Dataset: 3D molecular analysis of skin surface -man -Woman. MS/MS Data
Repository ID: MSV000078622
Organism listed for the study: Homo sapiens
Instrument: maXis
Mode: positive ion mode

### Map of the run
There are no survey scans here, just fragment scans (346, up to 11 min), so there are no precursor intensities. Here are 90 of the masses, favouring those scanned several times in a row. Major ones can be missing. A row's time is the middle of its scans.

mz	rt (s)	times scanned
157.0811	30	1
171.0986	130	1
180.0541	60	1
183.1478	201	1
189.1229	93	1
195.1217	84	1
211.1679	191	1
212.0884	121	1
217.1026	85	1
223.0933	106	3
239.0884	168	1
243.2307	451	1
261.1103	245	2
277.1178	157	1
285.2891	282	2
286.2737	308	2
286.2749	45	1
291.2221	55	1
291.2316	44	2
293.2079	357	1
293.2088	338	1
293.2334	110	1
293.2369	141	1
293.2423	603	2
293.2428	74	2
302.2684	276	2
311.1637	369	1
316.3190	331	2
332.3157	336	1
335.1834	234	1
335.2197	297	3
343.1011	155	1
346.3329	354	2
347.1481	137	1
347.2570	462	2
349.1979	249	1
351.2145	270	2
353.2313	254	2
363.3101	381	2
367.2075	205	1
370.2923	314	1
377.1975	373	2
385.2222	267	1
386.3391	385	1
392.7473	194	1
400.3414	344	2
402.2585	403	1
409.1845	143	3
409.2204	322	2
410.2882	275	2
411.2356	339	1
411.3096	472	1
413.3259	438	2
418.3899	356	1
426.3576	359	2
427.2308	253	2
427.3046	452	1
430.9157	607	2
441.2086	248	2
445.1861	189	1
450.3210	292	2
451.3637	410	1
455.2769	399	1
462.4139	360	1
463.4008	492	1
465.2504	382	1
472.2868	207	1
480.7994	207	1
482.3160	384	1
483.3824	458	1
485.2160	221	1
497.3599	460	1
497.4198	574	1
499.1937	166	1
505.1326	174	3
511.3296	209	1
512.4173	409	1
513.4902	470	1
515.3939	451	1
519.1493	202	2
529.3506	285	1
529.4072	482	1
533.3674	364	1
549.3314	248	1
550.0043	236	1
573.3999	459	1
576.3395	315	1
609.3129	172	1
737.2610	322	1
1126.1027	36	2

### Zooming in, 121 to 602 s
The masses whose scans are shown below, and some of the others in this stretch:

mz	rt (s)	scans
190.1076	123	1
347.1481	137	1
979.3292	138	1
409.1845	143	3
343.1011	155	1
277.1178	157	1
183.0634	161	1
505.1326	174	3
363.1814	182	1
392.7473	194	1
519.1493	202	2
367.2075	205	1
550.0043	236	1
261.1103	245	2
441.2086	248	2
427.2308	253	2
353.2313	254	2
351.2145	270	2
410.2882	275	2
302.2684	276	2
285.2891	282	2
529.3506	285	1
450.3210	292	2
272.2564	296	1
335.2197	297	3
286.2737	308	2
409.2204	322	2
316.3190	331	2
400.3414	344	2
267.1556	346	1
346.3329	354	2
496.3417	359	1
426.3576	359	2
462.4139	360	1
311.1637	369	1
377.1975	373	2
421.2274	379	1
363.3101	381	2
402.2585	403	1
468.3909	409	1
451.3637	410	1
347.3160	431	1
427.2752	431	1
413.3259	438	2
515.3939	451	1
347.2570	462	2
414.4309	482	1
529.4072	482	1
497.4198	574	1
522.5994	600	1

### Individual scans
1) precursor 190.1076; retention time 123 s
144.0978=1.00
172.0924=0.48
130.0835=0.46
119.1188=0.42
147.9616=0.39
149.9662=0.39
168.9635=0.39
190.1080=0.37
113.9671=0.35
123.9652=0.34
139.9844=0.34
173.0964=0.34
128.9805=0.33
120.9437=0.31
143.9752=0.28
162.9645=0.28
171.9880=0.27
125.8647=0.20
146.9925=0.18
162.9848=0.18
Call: The ion is C8H16NO4+. A better scan would help confirm this. Much of the strong signal is not assigned to this ion.

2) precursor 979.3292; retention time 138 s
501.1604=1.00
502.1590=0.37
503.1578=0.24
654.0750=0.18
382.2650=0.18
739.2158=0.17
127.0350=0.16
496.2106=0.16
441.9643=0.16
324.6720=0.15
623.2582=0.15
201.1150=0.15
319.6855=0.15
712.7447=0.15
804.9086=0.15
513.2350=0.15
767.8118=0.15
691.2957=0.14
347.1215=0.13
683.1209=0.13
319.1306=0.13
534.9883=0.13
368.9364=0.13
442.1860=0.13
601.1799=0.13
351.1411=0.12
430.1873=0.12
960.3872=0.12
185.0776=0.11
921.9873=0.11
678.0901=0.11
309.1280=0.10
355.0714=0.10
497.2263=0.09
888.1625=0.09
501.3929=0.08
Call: Ion formula probably C40H60NaO26+. Another ion of the same compound would help confirm this.
Annotated peaks:
- m/z 127.0350 C4H8NaO3+
- m/z 185.0776 C7H14NaO4+
- m/z 347.1215 C11H23O12+
- m/z 683.1209 C21H31O25+

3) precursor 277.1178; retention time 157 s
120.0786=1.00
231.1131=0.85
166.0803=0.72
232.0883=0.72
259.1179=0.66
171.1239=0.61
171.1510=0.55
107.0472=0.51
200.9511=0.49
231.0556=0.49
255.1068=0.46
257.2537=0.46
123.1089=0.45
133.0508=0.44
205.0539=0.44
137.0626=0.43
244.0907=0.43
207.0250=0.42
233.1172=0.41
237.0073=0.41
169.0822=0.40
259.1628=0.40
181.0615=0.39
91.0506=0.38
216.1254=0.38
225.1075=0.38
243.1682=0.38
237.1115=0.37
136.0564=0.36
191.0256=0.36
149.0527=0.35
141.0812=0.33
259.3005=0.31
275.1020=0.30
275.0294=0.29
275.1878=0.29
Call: Ion formula probably C14H17N2O4+. Much of the strong signal is not assigned to this ion.

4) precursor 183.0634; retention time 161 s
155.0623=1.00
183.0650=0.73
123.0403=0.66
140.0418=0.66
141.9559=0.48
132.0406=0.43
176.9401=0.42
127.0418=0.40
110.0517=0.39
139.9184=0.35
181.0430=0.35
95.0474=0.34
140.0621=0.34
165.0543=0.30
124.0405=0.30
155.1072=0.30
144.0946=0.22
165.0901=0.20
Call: Ion formula probably C9H11O4+. A better scan would help confirm this. Much of the strong signal is not assigned to this ion.

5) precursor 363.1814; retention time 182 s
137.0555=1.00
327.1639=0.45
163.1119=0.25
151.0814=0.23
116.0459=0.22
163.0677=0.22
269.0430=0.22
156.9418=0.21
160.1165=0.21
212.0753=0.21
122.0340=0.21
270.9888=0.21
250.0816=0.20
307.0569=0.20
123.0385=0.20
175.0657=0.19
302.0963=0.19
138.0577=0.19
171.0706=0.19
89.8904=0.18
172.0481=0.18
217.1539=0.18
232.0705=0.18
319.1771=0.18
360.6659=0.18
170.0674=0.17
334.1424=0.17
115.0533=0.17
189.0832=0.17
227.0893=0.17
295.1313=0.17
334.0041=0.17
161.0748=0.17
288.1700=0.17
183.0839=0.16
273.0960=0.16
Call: Ion formula probably C20H27O6+. Much of the strong signal is not assigned to this ion.

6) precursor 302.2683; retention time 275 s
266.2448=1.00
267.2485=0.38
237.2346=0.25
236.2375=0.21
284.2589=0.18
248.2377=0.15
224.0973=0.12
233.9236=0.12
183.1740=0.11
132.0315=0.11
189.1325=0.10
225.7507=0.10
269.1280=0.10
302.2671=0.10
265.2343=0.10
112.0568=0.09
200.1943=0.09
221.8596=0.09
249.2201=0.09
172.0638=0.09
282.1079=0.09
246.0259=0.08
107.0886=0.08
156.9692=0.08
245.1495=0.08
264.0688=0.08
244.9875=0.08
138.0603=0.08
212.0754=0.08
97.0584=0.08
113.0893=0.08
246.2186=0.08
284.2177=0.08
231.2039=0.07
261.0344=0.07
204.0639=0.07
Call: Ion formula probably C17H36NO3+. A better scan would help confirm this.

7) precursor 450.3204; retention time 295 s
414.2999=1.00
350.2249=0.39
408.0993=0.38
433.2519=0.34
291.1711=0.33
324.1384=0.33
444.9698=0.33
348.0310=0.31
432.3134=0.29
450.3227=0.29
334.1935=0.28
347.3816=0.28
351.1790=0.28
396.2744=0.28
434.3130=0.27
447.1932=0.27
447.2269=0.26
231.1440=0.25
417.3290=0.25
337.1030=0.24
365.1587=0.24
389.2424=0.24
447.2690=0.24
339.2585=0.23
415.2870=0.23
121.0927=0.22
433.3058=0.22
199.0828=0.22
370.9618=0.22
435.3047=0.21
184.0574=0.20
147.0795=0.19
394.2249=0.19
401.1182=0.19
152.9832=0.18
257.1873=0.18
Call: Ion formula probably C26H44NO5+. Much of the strong signal is not assigned to this ion.

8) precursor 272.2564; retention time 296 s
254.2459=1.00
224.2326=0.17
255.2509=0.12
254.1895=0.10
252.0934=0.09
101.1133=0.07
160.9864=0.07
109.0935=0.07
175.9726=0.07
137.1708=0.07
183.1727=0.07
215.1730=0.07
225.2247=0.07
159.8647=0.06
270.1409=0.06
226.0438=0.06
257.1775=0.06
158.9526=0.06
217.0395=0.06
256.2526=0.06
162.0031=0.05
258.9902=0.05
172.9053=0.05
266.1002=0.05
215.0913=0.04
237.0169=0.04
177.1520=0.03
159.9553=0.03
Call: Ion formula probably C16H34NO2+. A better scan would help confirm this.
Annotated peaks:
- m/z 183.1727 C12H23O+ loss of C4H11NO
- m/z 254.2459 C16H32NO+ loss of H2O

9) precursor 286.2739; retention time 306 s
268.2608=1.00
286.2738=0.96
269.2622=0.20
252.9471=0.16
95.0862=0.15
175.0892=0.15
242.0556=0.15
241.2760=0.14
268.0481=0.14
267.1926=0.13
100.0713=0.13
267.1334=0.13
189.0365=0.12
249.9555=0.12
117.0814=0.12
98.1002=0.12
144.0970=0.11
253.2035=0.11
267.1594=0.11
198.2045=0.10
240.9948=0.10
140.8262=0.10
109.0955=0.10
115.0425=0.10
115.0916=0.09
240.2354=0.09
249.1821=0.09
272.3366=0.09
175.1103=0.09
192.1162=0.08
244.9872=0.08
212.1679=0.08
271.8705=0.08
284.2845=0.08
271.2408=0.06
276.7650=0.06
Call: Ion formula probably C17H36NO2+. A better scan would help confirm this.

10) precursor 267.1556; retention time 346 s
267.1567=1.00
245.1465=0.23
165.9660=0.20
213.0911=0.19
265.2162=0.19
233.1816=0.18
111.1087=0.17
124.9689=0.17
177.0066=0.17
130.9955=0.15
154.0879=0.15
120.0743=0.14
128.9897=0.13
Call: Ion formula probably C13H24NaO4+. Another ion of the same compound would help confirm this. Much of the strong signal is not assigned to this ion.

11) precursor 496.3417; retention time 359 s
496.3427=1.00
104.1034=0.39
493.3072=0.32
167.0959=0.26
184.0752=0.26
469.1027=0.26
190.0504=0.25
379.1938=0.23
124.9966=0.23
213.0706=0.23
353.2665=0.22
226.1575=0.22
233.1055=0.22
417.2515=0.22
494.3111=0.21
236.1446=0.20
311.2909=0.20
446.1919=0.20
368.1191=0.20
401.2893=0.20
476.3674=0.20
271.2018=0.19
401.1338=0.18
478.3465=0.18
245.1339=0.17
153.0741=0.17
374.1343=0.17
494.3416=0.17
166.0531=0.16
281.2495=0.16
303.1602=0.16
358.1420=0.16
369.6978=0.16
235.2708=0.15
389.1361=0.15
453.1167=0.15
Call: Ion formula probably C24H51NO7P+. A better scan would help confirm this. Much of the strong signal is not assigned to this ion.

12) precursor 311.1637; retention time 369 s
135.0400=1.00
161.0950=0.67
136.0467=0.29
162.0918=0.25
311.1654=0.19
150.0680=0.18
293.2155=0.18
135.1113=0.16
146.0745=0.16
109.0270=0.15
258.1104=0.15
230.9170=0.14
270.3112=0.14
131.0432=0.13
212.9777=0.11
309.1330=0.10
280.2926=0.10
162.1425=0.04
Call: The ion is C20H23O3+. Much of the strong signal is not assigned to this ion.

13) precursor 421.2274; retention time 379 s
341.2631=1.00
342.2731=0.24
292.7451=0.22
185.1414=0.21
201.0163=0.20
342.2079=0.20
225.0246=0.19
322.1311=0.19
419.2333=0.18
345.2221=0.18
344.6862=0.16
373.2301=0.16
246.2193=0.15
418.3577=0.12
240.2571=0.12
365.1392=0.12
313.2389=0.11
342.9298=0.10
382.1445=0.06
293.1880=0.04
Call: Ion formula probably C18H38NaO7S+. A better scan would help confirm this.

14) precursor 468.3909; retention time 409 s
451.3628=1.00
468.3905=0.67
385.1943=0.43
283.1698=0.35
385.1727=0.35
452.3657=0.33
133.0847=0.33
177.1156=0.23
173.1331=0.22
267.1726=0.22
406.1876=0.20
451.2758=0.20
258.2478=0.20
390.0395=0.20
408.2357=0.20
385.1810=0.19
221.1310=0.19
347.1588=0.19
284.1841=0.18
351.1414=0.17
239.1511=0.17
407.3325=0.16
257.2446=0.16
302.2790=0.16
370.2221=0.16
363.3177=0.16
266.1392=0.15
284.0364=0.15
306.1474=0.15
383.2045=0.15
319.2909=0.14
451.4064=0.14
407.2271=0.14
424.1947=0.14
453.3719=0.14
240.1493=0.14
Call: Ion formula probably C24H54NO7+. Much of the strong signal is not assigned to this ion.

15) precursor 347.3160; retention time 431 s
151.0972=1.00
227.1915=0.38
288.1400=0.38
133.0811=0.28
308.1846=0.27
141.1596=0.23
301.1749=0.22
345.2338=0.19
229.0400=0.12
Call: Ion formula probably C20H43O4+. Much of the strong signal is not assigned to this ion.

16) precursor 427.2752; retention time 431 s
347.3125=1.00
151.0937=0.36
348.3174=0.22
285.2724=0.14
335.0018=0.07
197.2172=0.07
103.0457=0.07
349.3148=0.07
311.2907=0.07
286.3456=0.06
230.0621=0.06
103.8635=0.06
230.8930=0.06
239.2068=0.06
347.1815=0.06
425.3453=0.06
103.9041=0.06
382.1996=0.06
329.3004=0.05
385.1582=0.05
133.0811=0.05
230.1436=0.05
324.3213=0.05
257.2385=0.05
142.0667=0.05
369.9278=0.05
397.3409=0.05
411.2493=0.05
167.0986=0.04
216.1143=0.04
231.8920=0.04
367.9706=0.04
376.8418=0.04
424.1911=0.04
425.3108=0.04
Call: [M+H]+ of C20H42O7S; a weak lead is 2-[2-(2-tetradecoxyethoxy)ethoxy]ethyl hydrogen sulfate, CCCCCCCCCCCCCCOCCOCCOCCOS(=O)(=O)O or something close to it. Another ion of the same compound would help confirm this.
Annotated peaks:
- m/z 347.3125 C20H43O4+ loss of SO3

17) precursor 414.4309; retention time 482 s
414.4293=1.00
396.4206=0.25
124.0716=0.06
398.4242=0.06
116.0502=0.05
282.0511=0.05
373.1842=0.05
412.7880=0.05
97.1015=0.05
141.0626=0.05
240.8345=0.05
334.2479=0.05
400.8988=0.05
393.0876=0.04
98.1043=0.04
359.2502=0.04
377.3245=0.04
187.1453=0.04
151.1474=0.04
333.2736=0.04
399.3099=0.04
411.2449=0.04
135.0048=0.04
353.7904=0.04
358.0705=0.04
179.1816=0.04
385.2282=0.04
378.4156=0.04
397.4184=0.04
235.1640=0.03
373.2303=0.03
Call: Ion formula probably C26H56NO2+.

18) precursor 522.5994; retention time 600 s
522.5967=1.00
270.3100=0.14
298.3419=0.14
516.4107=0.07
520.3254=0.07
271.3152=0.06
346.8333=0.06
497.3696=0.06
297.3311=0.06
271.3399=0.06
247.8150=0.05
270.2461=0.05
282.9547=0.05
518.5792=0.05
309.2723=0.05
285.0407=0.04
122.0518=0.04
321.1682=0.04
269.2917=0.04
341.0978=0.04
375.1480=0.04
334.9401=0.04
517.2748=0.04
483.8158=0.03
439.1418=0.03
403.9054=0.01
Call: Ion formula probably C36H76N+. A better scan would help confirm this.

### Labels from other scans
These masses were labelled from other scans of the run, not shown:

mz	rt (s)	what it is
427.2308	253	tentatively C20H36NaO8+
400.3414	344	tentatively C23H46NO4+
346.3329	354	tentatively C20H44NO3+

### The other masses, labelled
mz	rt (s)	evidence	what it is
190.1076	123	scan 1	probably C8H16NO4+ (the spectrum may be mixed)
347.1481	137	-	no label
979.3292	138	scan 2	tentatively C40H60NaO26+
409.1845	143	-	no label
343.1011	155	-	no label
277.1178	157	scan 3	tentatively C14H17N2O4+ (the spectrum may be mixed)
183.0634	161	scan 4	tentatively C9H11O4+ (the spectrum may be mixed)
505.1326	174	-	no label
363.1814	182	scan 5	tentatively C20H27O6+ (the spectrum may be mixed)
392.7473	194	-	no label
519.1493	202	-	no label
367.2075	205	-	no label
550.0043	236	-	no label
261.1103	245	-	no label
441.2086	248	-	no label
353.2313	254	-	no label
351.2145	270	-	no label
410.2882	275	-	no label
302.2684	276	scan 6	tentatively C17H36NO3+
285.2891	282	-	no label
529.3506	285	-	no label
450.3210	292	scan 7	tentatively C26H44NO5+ (the spectrum may be mixed)
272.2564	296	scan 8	tentatively C16H34NO2+
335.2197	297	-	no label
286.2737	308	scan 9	tentatively C17H36NO2+
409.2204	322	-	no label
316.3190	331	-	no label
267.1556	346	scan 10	tentatively C13H24NaO4+ (the spectrum may be mixed)
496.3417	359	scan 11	tentatively C24H51NO7P+ (the spectrum may be mixed)
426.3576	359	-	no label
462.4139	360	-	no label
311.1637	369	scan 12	probably C20H23O3+ (the spectrum may be mixed)
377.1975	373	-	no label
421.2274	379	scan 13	tentatively C18H38NaO7S+
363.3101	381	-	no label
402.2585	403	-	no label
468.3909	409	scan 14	tentatively C24H54NO7+ (the spectrum may be mixed)
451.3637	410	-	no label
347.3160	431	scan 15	tentatively C20H43O4+ (the spectrum may be mixed)
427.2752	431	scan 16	tentatively 2-[2-(2-tetradecoxyethoxy)ethoxy]ethyl hydrogen sulfate or an isomer, C20H42O7S [M+H]+, usually a lab contaminant
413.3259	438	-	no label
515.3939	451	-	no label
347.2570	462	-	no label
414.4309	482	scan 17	tentatively C26H56NO2+
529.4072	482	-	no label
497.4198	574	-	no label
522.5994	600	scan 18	tentatively C36H76N+